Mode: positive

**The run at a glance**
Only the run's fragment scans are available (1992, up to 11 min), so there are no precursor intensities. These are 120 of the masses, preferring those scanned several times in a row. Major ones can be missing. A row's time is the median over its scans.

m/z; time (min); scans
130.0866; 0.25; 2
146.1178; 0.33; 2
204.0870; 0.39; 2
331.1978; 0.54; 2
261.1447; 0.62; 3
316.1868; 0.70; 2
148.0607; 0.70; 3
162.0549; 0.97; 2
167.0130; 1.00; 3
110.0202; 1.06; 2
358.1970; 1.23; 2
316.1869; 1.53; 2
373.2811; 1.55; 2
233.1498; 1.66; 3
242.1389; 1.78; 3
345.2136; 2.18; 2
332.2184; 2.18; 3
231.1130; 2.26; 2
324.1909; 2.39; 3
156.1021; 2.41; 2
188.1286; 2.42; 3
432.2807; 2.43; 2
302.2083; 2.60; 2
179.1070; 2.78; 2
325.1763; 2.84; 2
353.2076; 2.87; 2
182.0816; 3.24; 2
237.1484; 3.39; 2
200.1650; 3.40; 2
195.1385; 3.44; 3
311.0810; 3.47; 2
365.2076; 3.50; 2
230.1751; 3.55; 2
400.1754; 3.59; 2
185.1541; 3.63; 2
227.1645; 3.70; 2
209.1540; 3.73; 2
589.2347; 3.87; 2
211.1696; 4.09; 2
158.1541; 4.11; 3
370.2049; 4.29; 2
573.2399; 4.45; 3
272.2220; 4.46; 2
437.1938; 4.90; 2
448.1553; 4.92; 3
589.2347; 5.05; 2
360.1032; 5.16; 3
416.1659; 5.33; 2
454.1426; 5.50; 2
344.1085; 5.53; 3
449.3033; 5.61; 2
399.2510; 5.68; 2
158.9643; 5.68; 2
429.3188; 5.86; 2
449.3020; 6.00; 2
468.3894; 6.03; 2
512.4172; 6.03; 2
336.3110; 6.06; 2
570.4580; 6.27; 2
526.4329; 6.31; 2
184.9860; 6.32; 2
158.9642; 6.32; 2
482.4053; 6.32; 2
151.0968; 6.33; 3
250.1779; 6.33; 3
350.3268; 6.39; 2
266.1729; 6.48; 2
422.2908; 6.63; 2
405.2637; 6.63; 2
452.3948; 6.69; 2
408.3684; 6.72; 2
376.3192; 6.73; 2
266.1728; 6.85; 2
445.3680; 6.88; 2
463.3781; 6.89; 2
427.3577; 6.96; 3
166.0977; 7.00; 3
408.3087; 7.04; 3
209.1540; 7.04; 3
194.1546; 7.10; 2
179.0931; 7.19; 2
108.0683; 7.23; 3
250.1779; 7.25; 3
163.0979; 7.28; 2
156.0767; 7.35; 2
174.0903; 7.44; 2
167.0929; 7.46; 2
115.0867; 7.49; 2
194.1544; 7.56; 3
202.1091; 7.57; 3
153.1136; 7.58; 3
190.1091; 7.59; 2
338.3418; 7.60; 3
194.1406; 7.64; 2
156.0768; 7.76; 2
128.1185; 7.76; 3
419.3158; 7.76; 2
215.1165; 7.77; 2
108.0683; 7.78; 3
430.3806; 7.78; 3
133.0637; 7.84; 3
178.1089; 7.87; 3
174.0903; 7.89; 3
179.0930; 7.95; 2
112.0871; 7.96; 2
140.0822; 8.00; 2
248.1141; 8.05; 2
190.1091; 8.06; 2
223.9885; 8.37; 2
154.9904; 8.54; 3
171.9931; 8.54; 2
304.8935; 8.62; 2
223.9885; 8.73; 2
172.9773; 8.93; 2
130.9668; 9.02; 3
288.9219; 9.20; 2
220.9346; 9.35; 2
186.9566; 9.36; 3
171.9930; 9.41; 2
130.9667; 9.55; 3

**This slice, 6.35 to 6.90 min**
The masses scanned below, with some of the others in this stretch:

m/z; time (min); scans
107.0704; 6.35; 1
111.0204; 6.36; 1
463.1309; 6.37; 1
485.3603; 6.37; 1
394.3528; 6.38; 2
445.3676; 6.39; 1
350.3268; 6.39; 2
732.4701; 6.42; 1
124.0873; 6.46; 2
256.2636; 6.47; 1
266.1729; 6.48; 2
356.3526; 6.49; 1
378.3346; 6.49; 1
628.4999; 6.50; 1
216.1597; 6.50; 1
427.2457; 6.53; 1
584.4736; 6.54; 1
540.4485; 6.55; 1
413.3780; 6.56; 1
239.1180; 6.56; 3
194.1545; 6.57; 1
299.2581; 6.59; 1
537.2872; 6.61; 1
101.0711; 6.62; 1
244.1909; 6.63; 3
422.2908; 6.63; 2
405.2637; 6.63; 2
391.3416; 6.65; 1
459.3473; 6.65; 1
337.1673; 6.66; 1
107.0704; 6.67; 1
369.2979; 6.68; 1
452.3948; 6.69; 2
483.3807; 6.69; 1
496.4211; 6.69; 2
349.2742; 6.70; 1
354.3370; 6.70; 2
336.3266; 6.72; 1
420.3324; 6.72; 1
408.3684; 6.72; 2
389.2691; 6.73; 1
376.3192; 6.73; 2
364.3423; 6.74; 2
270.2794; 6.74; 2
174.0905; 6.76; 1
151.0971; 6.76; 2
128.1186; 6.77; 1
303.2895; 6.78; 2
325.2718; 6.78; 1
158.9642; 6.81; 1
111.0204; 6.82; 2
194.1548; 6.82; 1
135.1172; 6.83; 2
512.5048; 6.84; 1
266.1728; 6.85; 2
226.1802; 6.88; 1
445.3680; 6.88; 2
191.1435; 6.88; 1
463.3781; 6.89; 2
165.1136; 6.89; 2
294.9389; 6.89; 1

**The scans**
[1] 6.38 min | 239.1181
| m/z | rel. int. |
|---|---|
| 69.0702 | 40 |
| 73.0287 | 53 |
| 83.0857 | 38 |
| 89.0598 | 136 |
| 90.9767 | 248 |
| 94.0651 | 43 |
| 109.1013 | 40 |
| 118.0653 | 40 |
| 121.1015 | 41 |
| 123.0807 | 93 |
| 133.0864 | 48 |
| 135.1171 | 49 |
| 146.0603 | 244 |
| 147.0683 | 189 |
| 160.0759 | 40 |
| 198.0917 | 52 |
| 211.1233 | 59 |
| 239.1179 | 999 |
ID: Best ion formula, uncertain: C15H15N2O+. The call may need more than this one scan. (p = 0.84).
Peak formulas, by exact mass: m/z 69.0702 C5H9+; m/z 94.0651 C6H8N+; m/z 118.0653 C8H8N+; m/z 123.0807 C8H11O+; m/z 146.0603 C9H8NO+ (C6H7N lost); m/z 147.0683 C9H9NO+•; m/z 160.0759 C10H10NO+ (C5H5N lost); m/z 198.0917 C13H12NO+ (C2H3N lost); m/z 211.1233 C14H15N2+ (CO lost); m/z 239.1179 C15H15N2O+ precursor

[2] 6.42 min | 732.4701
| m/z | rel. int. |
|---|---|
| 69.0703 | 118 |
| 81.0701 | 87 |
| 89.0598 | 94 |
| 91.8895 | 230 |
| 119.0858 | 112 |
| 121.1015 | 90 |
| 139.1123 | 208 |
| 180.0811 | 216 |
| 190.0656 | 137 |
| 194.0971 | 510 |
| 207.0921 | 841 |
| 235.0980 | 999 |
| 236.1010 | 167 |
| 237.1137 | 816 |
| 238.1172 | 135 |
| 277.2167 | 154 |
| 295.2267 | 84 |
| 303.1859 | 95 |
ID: Small ions: 139.1123 C9H15O+, 121.1015 C9H13+, 119.0858 C9H11+, 89.0598 C4H9O2+, 81.0701 C6H9+, 69.0703 C5H9+. No formula scored well. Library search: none.

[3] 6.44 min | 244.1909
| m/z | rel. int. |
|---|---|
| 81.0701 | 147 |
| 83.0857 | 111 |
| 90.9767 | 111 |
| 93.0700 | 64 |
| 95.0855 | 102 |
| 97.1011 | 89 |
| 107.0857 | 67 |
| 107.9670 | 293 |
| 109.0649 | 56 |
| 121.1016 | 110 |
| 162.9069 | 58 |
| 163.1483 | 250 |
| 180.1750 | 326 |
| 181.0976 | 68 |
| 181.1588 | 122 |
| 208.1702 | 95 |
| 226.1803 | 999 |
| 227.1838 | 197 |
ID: Likely formula C13H25NO3 ([M+H]+, ion C13H26NO3+). (p = 0.95). Likely class: Fatty Acyls.
Peak formulas, by exact mass: m/z 81.0701 C6H9+; m/z 83.0857 C6H11+; m/z 93.0700 C7H9+; m/z 95.0855 C7H11+; m/z 97.1011 C7H13+; m/z 107.0857 C8H11+; m/z 109.0649 C7H9O+; m/z 121.1016 C9H13+; m/z 163.1483 C12H19+; m/z 180.1750 C12H22N+ (CH2O2 + H2O lost); m/z 181.1588 C12H21O+ (CH5NO2 lost); m/z 208.1702 C13H22NO+ (2 H2O lost); m/z 226.1803 C13H24NO2+ (H2O lost)
Chance of each structure for C13H25NO3 [M+H]+: 13-amino-13-oxotridecanoic acid, NC(=O)CCCCCCCCCCCC(=O)O (in silico), p=0.21; other, p=0.79

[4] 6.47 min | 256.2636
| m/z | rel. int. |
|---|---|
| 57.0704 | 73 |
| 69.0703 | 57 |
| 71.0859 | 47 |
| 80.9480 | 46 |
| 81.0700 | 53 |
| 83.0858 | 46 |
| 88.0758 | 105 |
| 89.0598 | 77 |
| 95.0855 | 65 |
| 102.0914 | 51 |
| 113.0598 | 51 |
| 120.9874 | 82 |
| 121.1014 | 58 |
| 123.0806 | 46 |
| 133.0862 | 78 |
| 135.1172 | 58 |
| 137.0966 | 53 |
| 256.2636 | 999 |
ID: Likely formula C16H33NO ([M+H]+, ion C16H34NO+). (p = 0.86).
Peak formulas, by exact mass: m/z 57.0704 C4H9+; m/z 69.0703 C5H9+; m/z 71.0859 C5H11+; m/z 81.0700 C6H9+; m/z 83.0858 C6H11+; m/z 88.0758 C4H10NO+; m/z 95.0855 C7H11+; m/z 102.0914 C5H12NO+; m/z 121.1014 C9H13+; m/z 135.1172 C10H15+; m/z 256.2636 C16H34NO+ precursor
Chance of each structure for C16H33NO [M+H]+: Palmitamide, CCCCCCCCCCCCCCCC(N)=O, p=0.22; other, p=0.78

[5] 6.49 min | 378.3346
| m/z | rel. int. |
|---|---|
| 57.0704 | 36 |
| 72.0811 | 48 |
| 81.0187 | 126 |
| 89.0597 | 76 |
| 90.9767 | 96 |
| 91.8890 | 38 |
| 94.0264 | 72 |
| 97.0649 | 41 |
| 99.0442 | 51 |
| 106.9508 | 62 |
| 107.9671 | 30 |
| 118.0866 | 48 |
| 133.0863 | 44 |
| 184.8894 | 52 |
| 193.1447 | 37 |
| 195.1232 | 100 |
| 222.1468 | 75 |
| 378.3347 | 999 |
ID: Likely formula C22H45NO2 ([M+Na]+, ion C22H45NNaO2+). (p = 0.87). Likely class: Fatty Acyls. This ion alone may not settle the call.
Peak formulas, by exact mass: m/z 57.0704 C4H9+; m/z 72.0811 C4H10N+; m/z 94.0264 C3H5NNaO+; m/z 97.0649 C6H9O+; m/z 99.0442 C5H7O2+; m/z 118.0866 C5H12NO2+; m/z 222.1468 C11H21NNaO2+; m/z 378.3347 C22H45NNaO2+ precursor

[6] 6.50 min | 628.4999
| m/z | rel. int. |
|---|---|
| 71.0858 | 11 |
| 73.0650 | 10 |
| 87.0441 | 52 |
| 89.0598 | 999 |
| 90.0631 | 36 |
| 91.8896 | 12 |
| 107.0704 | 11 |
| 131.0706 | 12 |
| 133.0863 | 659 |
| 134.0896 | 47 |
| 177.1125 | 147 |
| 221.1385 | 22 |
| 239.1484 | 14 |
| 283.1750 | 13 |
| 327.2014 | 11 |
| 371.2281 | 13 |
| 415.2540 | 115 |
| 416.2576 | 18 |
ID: [M+NH4]+ of C32H66O10; a weak lead is CCCCCCCCCCCCCCOCCOCCOCCOCCOCCOCCOCCOCCOCCO or something close to it. (p = 0.66).
Peak formulas, by exact mass: m/z 87.0441 C4H7O2+; m/z 89.0598 C4H9O2+; m/z 133.0863 C6H13O3+; m/z 177.1125 C8H17O4+; m/z 415.2540 C18H39O10+

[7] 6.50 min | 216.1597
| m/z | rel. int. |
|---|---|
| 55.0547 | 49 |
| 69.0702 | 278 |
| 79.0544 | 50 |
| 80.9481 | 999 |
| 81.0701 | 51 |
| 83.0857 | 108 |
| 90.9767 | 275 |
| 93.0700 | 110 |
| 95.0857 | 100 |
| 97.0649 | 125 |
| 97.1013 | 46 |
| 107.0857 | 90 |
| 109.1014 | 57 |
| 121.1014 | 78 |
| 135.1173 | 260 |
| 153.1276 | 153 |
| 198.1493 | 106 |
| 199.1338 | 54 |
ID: Ion formula C11H22NO3+; adduct and structure open. Much of the strong signal is not assigned to this ion.

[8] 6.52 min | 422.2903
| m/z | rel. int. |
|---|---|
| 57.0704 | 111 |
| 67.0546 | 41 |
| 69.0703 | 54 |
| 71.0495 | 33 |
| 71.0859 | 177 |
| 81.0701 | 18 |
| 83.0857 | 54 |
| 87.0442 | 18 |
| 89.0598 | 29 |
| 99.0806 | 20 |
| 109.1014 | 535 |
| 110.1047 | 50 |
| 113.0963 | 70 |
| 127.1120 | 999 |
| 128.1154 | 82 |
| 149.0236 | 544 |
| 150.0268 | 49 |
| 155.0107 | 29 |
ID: Likely formula C24H36O5 ([M+NH4]+, ion C24H40NO5+). (p = 0.70).
Peak formulas, by exact mass: m/z 57.0704 C4H9+; m/z 67.0546 C5H7+; m/z 69.0703 C5H9+; m/z 71.0859 C5H11+; m/z 83.0857 C6H11+; m/z 109.1014 C8H13+; m/z 113.0963 C7H13O+; m/z 127.1120 C8H15O+; m/z 149.0236 C8H5O3+
Chance of each structure for C24H36O5 [M+NH4]+: CCCCC(CC)COC(=O)c1ccccc1C(=O)OCC(CC)CCC(C)=O (in silico), p=0.11; other, p=0.89

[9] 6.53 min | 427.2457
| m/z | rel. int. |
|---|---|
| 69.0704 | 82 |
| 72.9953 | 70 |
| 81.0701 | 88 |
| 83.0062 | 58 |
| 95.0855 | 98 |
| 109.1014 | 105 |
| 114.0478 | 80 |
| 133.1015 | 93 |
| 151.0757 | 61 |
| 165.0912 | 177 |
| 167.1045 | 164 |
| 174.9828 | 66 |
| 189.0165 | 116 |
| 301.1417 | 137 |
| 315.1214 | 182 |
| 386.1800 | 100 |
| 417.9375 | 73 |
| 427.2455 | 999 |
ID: Likely formula C24H36O5 ([M+Na]+, ion C24H36NaO5+). This ion alone may not settle the call. (p = 0.90).
Peak formulas, by exact mass: m/z 69.0704 C5H9+; m/z 81.0701 C6H9+; m/z 95.0855 C7H11+; m/z 109.1014 C8H13+; m/z 133.1015 C10H13+; m/z 151.0757 C9H11O2+; m/z 165.0912 C10H13O2+; m/z 167.1045 C8H16NaO2+; m/z 189.0165 C8H6NaO4+; m/z 301.1417 C16H22NaO4+; m/z 315.1214 C16H20NaO5+; m/z 427.2455 C24H36NaO5+ precursor

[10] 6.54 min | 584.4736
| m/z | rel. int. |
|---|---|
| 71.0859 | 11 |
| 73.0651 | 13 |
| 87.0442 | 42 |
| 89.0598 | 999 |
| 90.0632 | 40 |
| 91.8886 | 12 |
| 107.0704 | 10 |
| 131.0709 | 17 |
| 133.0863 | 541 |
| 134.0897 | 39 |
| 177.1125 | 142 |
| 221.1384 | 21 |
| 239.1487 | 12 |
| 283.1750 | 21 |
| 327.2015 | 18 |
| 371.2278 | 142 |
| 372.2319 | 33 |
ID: [M+NH4]+ of C30H62O9; a weak lead is CCCCCCCCCCCCCCOCCOCCOCCOCCOCCOCCOCCOCCO or something close to it. (p = 0.60). Likely class: Organooxygen compounds.
Peak formulas, by exact mass: m/z 87.0442 C4H7O2+; m/z 89.0598 C4H9O2+; m/z 133.0863 C6H13O3+; m/z 177.1125 C8H17O4+; m/z 371.2278 C16H35O9+

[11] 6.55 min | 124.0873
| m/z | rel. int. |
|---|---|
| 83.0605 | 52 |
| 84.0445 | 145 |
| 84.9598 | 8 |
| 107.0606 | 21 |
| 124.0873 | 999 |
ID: Best ion formula, uncertain: C6H10N3+.

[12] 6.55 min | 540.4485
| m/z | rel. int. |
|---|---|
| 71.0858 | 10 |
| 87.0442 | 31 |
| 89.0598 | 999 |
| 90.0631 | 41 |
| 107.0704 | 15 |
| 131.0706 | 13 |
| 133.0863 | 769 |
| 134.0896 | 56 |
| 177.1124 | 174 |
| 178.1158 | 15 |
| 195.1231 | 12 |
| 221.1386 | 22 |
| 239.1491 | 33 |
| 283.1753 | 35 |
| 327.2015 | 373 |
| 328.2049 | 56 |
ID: [M+NH4]+ of C28H58O8; a weak lead is CCCCCCCCCCCCCCOCCOCCOCCOCCOCCOCCOCCO or something close to it. (p = 0.60).
Peak formulas, by exact mass: m/z 327.2015 C14H31O8+

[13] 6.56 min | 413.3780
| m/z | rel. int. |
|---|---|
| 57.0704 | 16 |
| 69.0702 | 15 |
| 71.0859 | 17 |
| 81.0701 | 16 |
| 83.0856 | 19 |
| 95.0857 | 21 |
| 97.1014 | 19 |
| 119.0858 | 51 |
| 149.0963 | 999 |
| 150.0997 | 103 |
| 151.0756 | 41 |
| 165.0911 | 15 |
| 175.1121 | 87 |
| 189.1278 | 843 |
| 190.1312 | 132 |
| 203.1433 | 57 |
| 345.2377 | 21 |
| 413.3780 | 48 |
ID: [M+H-H2O]+ of C29H50O2; a weak lead is alpha-Tocopherol, Cc1c(C)c2c(c(C)c1O)CCC(C)(CCCC(C)CCCC(C)CCCC(C)C)O2 or something close to it. (p = 0.60).
Peak formulas, by exact mass: m/z 119.0858 C9H11+; m/z 149.0963 C10H13O+; m/z 175.1121 C12H15O+; m/z 189.1278 C13H17O+; m/z 203.1433 C14H19O+; m/z 413.3780 C29H49O+ precursor

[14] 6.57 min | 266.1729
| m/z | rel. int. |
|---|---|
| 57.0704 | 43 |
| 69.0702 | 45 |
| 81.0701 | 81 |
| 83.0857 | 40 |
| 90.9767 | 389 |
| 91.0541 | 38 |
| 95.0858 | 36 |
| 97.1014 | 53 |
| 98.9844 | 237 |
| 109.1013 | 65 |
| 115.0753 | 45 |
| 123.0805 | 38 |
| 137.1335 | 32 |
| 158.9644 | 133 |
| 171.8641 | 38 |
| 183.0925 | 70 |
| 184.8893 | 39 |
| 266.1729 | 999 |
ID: Ion formula C13H25NNaO3+; adduct and structure open. This ion alone may not settle the call.

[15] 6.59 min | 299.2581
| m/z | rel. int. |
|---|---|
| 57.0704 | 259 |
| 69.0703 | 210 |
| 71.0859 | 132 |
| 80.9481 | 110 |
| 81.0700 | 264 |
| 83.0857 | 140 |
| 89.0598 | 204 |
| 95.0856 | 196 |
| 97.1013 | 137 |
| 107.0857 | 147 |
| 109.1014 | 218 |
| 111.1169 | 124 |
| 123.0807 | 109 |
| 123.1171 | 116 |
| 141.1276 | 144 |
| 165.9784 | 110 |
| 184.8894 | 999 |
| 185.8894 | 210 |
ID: Ion formula C18H35O3+; adduct and structure open. (p = 0.96).
Peak formulas, by exact mass: m/z 57.0704 C4H9+; m/z 69.0703 C5H9+; m/z 71.0859 C5H11+; m/z 81.0700 C6H9+; m/z 83.0857 C6H11+; m/z 95.0856 C7H11+; m/z 97.1013 C7H13+; m/z 107.0857 C8H11+; m/z 109.1014 C8H13+; m/z 111.1169 C8H15+; m/z 123.0807 C8H11O+; m/z 123.1171 C9H15+; m/z 141.1276 C9H17O+
Chance of each structure for C18H34O3 [M+H]+: FA 18:1+1O, CCCCCCCCC1OC1CCCCCCCC(=O)O, p=0.06; 12-Oxooctadecanoic acid, CCCCCCC(=O)CCCCCCCCCCC(=O)O, p=0.03; other, p=0.91

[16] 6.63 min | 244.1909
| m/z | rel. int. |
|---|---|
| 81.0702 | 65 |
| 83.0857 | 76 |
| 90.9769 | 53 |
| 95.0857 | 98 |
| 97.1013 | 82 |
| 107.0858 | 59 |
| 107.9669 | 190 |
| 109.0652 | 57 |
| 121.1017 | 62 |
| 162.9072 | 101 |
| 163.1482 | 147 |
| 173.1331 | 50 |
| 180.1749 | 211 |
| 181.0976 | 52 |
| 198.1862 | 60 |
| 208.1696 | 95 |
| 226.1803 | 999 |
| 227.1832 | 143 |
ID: Likely formula C13H25NO3 ([M+H]+, ion C13H26NO3+). (p = 0.95). Likely class: Fatty Acyls.
Peak formulas, by exact mass: m/z 81.0702 C6H9+; m/z 83.0857 C6H11+; m/z 95.0857 C7H11+; m/z 97.1013 C7H13+; m/z 107.0858 C8H11+; m/z 109.0652 C7H9O+; m/z 121.1017 C9H13+; m/z 163.1482 C12H19+; m/z 173.1331 C13H17+; m/z 180.1749 C12H22N+ (CH2O2 + H2O lost); m/z 198.1862 C12H24NO+ (CH2O2 lost); m/z 208.1696 C13H22NO+ (2 H2O lost); m/z 226.1803 C13H24NO2+ (H2O lost)
Chance of each structure for C13H25NO3 [M+H]+: 13-amino-13-oxotridecanoic acid, NC(=O)CCCCCCCCCCCC(=O)O (in silico), p=0.21; other, p=0.79

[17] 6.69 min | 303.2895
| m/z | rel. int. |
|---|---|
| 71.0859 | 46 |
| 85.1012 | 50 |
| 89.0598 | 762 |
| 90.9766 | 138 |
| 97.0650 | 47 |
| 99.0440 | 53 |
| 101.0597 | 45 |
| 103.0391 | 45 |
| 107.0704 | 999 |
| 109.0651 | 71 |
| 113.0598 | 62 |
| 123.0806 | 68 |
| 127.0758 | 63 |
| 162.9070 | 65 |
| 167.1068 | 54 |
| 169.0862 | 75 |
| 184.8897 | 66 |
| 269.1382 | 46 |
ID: Best ion formula, uncertain: C18H39O3+. (p = 0.59).
Peak formulas, by exact mass: m/z 71.0859 C5H11+; m/z 85.1012 C6H13+; m/z 97.0650 C6H9O+; m/z 101.0597 C5H9O2+; m/z 107.0704 C4H11O3+

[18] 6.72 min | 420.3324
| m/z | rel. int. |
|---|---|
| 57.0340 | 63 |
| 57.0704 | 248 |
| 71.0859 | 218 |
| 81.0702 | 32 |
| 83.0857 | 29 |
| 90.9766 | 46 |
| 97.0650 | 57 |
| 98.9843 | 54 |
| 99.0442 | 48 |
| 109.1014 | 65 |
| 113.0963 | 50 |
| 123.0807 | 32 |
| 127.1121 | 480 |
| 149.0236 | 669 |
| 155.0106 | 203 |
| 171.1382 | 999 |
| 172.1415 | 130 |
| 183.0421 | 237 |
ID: [M+NH4]+ of C22H42O6; a weak lead is Triethylene glycol bis(2-ethylhexanoate), CCCCC(CC)C(=O)OCCOCCOCCOC(=O)C(CC)CCCC or something close to it. (p = 0.58).
Peak formulas, by exact mass: m/z 57.0340 C3H5O+; m/z 57.0704 C4H9+; m/z 71.0859 C5H11+; m/z 97.0650 C6H9O+; m/z 99.0442 C5H7O2+; m/z 109.1014 C8H13+; m/z 113.0963 C7H13O+; m/z 127.1121 C8H15O+; m/z 171.1382 C10H19O2+
Chance of each structure for C22H42O6 [M+NH4]+: Triethylene glycol bis(2-ethylhexanoate), CCCCC(CC)C(=O)OCCOCCOCCOC(=O)C(CC)CCCC, p=0.43; other, p=0.57

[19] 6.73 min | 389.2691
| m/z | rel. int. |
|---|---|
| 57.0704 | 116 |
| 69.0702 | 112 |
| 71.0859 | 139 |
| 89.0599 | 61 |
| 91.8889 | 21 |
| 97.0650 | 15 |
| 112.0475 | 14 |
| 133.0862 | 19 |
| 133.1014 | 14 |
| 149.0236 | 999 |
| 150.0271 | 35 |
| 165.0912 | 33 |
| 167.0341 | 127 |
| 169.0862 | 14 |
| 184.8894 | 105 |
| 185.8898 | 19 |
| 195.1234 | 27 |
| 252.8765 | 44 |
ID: Likely formula C24H36O4 ([M+H]+, ion C24H37O4+). (p = 0.86). Likely class: Benzene and substituted derivatives.
Peak formulas, by exact mass: m/z 57.0704 C4H9+; m/z 69.0702 C5H9+; m/z 71.0859 C5H11+; m/z 149.0236 C8H5O3+; m/z 167.0341 C8H7O4+
Chance of each structure for C24H36O4 [M+H]+: 2-O-(2-cyclohexylethyl) 1-O-octyl benzene-1,2-dicarboxylate, CCCCCCCCOC(=O)c1ccccc1C(=O)OCCC1CCCCC1, p=0.13; CCCCC(CC)COC(=O)c1ccccc1C(=O)OCCC1CCCCC1, p=0.13; 2-O-(2-ethylcyclohexyl) 1-O-octyl benzene-1,2-dicarboxylate, CCCCCCCCOC(=O)c1ccccc1C(=O)OC1CCCCC1CC, p=0.05; other, p=0.69

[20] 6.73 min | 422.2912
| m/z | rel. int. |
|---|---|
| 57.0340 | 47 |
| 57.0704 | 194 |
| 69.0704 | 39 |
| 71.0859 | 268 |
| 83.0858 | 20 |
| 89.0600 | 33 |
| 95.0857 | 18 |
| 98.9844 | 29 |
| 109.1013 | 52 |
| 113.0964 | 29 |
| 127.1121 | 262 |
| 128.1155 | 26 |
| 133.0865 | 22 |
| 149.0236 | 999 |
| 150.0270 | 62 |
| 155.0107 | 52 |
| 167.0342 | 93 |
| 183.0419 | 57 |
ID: Likely formula C24H36O5 ([M+NH4]+, ion C24H40NO5+). (p = 0.96). Likely class: Benzene and substituted derivatives.
Peak formulas, by exact mass: m/z 57.0340 C3H5O+; m/z 57.0704 C4H9+; m/z 71.0859 C5H11+; m/z 109.1013 C8H13+; m/z 127.1121 C8H15O+; m/z 149.0236 C8H5O3+; m/z 167.0342 C8H7O4+

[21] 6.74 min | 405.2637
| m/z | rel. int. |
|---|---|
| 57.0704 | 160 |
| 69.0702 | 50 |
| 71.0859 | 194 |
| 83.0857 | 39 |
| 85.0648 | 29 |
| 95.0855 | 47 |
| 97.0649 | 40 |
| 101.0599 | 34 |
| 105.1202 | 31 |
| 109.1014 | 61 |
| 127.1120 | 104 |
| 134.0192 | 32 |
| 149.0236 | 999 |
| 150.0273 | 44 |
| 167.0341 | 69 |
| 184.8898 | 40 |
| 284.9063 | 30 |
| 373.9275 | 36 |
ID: This mass peaks at the same time as that of scan 8, and together they fit one molecule, C24H36O5, as [M+NH4]+ there and [M+H]+ here. That would make the ion C24H37O5+.
Peak formulas, by exact mass: m/z 57.0704 C4H9+; m/z 69.0702 C5H9+; m/z 71.0859 C5H11+; m/z 95.0855 C7H11+; m/z 109.1014 C8H13+; m/z 127.1120 C8H15O+; m/z 149.0236 C8H5O3+; m/z 167.0341 C8H7O4+

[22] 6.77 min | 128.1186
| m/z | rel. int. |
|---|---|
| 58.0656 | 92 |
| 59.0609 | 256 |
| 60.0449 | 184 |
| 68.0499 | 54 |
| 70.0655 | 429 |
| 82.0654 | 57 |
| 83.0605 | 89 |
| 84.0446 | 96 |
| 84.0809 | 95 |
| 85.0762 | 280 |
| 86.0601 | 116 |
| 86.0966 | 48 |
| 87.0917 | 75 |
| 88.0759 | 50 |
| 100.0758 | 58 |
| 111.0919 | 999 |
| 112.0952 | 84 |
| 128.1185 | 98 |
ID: Ion formula C6H14N3+; adduct and structure open. (p = 1.00).
Peak formulas, by exact mass: m/z 58.0656 C3H8N+ (C3H6N2 lost); m/z 59.0609 C2H7N2+ (C4H7N lost); m/z 68.0499 C4H6N+ (C2H8N2 lost); m/z 70.0655 C4H8N+ (C2H6N2 lost); m/z 82.0654 C5H8N+ (CH6N2 lost); m/z 83.0605 C4H7N2+ (C2H7N lost); m/z 84.0809 C5H10N+ (CH4N2 lost); m/z 85.0762 C4H9N2+ (C2H5N lost); m/z 86.0966 C5H12N+ (CH2N2 lost); m/z 87.0917 C4H11N2+ (C2H3N lost); m/z 111.0919 C6H11N2+ (NH3 lost); m/z 128.1185 C6H14N3+ precursor
Chance of each structure for C6H13N3 [M+H]+: 2-(2-methyl-4,5-dihydroimidazol-1-yl)ethanamine, CC1=NCCN1CCN, p=0.10; other, p=0.90

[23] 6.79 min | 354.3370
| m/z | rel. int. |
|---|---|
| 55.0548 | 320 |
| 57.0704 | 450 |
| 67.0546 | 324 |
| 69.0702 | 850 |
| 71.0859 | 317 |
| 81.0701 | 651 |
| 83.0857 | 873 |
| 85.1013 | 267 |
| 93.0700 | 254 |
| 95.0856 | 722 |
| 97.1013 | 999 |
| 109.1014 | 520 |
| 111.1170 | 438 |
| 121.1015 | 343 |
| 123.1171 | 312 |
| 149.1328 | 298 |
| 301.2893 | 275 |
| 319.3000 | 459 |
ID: Level 3: related to FA 22:1 amide, with +O (+15.9949 Da). Formula C22H43NO2, [M+H]+. The formula is firmer than the structure.
Peak formulas, by exact mass: m/z 55.0548 C4H7+; m/z 57.0704 C4H9+; m/z 67.0546 C5H7+; m/z 69.0702 C5H9+; m/z 71.0859 C5H11+; m/z 81.0701 C6H9+; m/z 83.0857 C6H11+; m/z 85.1013 C6H13+; m/z 93.0700 C7H9+; m/z 95.0856 C7H11+; m/z 97.1013 C7H13+; m/z 109.1014 C8H13+; m/z 111.1170 C8H15+; m/z 121.1015 C9H13+; m/z 123.1171 C9H15+; m/z 149.1328 C11H17+; m/z 319.3000 C22H39O+ (H2O + NH3 lost)

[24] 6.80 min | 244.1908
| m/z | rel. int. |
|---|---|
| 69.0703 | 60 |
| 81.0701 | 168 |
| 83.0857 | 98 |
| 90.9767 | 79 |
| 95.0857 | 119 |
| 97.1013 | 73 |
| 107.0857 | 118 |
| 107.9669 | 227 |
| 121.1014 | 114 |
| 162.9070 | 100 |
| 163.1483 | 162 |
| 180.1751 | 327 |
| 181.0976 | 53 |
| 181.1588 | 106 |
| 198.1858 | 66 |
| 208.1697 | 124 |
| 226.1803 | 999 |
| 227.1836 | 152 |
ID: Likely formula C13H25NO3 ([M+H]+, ion C13H26NO3+). (p = 0.96).
Peak formulas, by exact mass: m/z 69.0703 C5H9+; m/z 81.0701 C6H9+; m/z 83.0857 C6H11+; m/z 95.0857 C7H11+; m/z 97.1013 C7H13+; m/z 107.0857 C8H11+; m/z 121.1014 C9H13+; m/z 163.1483 C12H19+; m/z 180.1751 C12H22N+ (CH2O2 + H2O lost); m/z 181.1588 C12H21O+ (CH5NO2 lost); m/z 198.1858 C12H24NO+ (CH2O2 lost); m/z 208.1697 C13H22NO+ (2 H2O lost); m/z 226.1803 C13H24NO2+ (H2O lost)
Chance of each structure for C13H25NO3 [M+H]+: 13-amino-13-oxotridecanoic acid, NC(=O)CCCCCCCCCCCC(=O)O (in silico), p=0.21; other, p=0.79

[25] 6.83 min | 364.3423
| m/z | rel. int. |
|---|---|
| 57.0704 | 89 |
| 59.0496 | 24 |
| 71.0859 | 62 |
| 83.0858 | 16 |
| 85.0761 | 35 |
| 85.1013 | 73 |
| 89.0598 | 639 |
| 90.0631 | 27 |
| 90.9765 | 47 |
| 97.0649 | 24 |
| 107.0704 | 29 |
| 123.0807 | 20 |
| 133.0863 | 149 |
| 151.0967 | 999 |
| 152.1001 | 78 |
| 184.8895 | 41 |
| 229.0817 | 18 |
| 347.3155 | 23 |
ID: [M+NH4]+ of C20H42O4; a weak lead is 2-[2-(2-tetradecoxyethoxy)ethoxy]ethanol, CCCCCCCCCCCCCCOCCOCCOCCO or something close to it. (p = 0.51). Likely class: Organooxygen compounds.
Peak formulas, by exact mass: m/z 57.0704 C4H9+; m/z 71.0859 C5H11+; m/z 85.1013 C6H13+; m/z 151.0967 C6H15O4+

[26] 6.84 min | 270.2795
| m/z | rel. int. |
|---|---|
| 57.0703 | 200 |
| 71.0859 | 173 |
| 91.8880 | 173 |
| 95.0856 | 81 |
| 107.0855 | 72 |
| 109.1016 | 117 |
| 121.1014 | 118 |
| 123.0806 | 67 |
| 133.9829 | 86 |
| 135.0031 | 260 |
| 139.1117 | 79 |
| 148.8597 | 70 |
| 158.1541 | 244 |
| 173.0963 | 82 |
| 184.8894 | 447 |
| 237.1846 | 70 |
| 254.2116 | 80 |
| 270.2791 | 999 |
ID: Ion formula C17H36NO+; adduct and structure open. This scan alone may not settle the call.

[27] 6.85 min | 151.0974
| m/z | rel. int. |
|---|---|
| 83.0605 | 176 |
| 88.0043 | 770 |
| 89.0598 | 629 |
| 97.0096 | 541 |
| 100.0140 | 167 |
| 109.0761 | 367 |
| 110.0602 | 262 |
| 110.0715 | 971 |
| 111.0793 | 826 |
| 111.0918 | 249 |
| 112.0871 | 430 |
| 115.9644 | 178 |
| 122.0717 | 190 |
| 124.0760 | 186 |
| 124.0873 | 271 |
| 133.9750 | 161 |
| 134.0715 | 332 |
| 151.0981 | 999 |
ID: Ion formula C7H11N4+; adduct and structure open. (p = 0.96).
Peak formulas, by exact mass: m/z 83.0605 C4H7N2+ (C3H4N2 lost); m/z 109.0761 C6H9N2+ (CH2N2 lost); m/z 110.0715 C5H8N3+ (C2H3N lost); m/z 111.0918 C6H11N2+ (CN2 lost); m/z 112.0871 C5H10N3+ (C2HN lost); m/z 122.0717 C6H8N3+ (CH3N lost); m/z 124.0873 C6H10N3+ (HCN lost); m/z 134.0715 C7H8N3+ (NH3 lost); m/z 151.0981 C7H11N4+ precursor

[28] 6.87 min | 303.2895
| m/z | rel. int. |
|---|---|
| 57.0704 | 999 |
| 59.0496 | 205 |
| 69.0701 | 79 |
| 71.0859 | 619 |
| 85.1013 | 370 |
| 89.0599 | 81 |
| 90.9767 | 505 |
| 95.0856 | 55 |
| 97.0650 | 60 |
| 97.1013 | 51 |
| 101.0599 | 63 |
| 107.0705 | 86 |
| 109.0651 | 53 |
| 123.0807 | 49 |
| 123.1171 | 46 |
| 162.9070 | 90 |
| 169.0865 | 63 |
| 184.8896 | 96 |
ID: [M+H]+ of C18H38O3; a weak lead is 1-(1-dodecoxypropan-2-yloxy)propan-2-ol, CCCCCCCCCCCCOCC(C)OCC(C)O or something close to it. (p = 0.51). Likely class: Organooxygen compounds.
Peak formulas, by exact mass: m/z 57.0704 C4H9+; m/z 59.0496 C3H7O+; m/z 69.0701 C5H9+; m/z 71.0859 C5H11+; m/z 85.1013 C6H13+; m/z 95.0856 C7H11+; m/z 97.0650 C6H9O+; m/z 97.1013 C7H13+; m/z 101.0599 C5H9O2+; m/z 107.0705 C4H11O3+; m/z 123.1171 C9H15+

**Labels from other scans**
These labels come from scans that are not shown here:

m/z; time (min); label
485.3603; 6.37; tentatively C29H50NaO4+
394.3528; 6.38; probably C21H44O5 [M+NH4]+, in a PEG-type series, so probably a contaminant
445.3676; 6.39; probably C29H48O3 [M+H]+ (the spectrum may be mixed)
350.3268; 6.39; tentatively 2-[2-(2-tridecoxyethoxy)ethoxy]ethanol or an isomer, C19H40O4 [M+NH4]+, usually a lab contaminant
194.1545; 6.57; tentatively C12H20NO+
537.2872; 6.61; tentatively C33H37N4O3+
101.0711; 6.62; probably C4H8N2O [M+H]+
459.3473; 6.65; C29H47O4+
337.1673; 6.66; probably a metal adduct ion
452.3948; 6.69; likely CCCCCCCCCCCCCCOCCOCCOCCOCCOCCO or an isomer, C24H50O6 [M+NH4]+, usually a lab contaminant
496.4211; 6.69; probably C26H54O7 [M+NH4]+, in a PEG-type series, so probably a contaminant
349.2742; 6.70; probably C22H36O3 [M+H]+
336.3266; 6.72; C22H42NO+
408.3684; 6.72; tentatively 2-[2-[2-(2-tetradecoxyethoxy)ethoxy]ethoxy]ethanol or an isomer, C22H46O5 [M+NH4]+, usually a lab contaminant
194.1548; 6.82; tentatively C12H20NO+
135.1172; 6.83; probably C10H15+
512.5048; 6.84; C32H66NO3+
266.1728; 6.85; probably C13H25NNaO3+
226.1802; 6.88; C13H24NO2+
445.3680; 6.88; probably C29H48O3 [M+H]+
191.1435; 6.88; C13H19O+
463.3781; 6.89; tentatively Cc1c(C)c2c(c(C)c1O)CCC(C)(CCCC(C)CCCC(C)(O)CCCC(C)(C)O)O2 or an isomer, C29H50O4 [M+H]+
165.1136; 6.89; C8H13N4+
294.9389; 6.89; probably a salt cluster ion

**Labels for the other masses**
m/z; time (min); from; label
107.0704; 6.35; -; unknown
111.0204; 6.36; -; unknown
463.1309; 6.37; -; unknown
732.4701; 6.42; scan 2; unknown
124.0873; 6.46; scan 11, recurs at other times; tentatively C6H10N3+ (perhaps background, or a peak's tail)
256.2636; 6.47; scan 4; probably C16H33NO [M+H]+
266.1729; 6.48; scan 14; probably C13H25NNaO3+
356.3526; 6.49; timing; probably [M+H]+ of the molecule that gives 378.3346 (C22H45NO2)
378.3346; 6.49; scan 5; probably C22H45NO2 [M+Na]+
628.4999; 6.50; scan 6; tentatively CCCCCCCCCCCCCCOCCOCCOCCOCCOCCOCCOCCOCCOCCO or an isomer, C32H66O10 [M+NH4]+, usually a lab contaminant
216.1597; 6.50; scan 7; probably C11H22NO3+ (the spectrum may be mixed)
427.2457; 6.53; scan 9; probably C24H36O5 [M+Na]+
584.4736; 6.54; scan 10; tentatively CCCCCCCCCCCCCCOCCOCCOCCOCCOCCOCCOCCOCCO or an isomer, C30H62O9 [M+NH4]+, usually a lab contaminant
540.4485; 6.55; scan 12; tentatively CCCCCCCCCCCCCCOCCOCCOCCOCCOCCOCCOCCO or an isomer, C28H58O8 [M+NH4]+, usually a lab contaminant
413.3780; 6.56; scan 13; tentatively alpha-Tocopherol or an isomer, C29H50O2 [M+H-H2O]+
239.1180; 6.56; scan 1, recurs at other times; tentatively C15H15N2O+ (perhaps background, or a peak's tail)
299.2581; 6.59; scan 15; C18H35O3+
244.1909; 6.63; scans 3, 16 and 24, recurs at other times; probably C13H25NO3 [M+H]+ (perhaps background, or a peak's tail)
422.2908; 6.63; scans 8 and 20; probably C24H36O5 [M+NH4]+
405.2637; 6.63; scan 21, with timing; probably [M+H]+ of the molecule that gives 422.2908 (C24H36O5)
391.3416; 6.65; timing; probably [M+H]+ of the molecule that gives 408.3684 (C22H46O5), usually a lab contaminant
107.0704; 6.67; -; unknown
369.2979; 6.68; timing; probably [M+Na]+ of the molecule that gives 364.3423 (tentatively 2-[2-(2-tetradecoxyethoxy)ethoxy]ethanol or an isomer), usually a lab contaminant
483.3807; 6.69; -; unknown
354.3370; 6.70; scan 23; probably C22H43NO2 [M+H]+
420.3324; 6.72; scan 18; tentatively Triethylene glycol bis(2-ethylhexanoate) or an isomer, C22H42O6 [M+NH4]+, usually a lab contaminant
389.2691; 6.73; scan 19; probably C24H36O4 [M+H]+
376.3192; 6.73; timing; probably [M+Na]+ of the molecule that gives 354.3370 (C22H43NO2)
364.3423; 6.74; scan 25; tentatively 2-[2-(2-tetradecoxyethoxy)ethoxy]ethanol or an isomer, C20H42O4 [M+NH4]+, usually a lab contaminant
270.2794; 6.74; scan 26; probably C17H36NO+
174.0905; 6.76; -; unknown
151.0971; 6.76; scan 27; C7H11N4+
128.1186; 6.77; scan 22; C6H14N3+
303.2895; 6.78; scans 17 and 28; tentatively 1-(1-dodecoxypropan-2-yloxy)propan-2-ol or an isomer, C18H38O3 [M+H]+, usually a lab contaminant
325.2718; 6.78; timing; probably [M+Na]+ of the molecule that gives 303.2895 (tentatively 1-(1-dodecoxypropan-2-yloxy)propan-2-ol or an isomer), usually a lab contaminant
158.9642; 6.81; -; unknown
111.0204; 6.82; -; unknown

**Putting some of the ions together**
- At 6.49 min, 2 masses probably come from one molecule, C22H45NO2: 378.3346 [M+Na]+ and 356.3526 [M+H]+.
- At 6.63 min, 2 masses probably come from one molecule, C24H36O5: 422.2908 [M+NH4]+ and 405.2637 [M+H]+.
- At 6.70 min, 2 masses probably come from one molecule, C22H43NO2: 354.3370 [M+H]+ and 376.3192 [M+Na]+.
- At 6.72 min, 2 masses probably come from one molecule, tentatively 2-[2-[2-(2-tetradecoxyethoxy)ethoxy]ethoxy]ethanol or an isomer (C22H46O5), usually a lab contaminant: 408.3684 [M+NH4]+ and 391.3416 [M+H]+.
- At 6.74 min, 2 masses probably come from one molecule, tentatively 2-[2-(2-tetradecoxyethoxy)ethoxy]ethanol or an isomer (C20H42O4), usually a lab contaminant: 364.3423 [M+NH4]+ and 369.2979 [M+Na]+.
- At 6.78 min, 2 masses probably come from one molecule, tentatively 1-(1-dodecoxypropan-2-yloxy)propan-2-ol or an isomer (C18H38O3), usually a lab contaminant: 303.2895 [M+H]+ and 325.2718 [M+Na]+.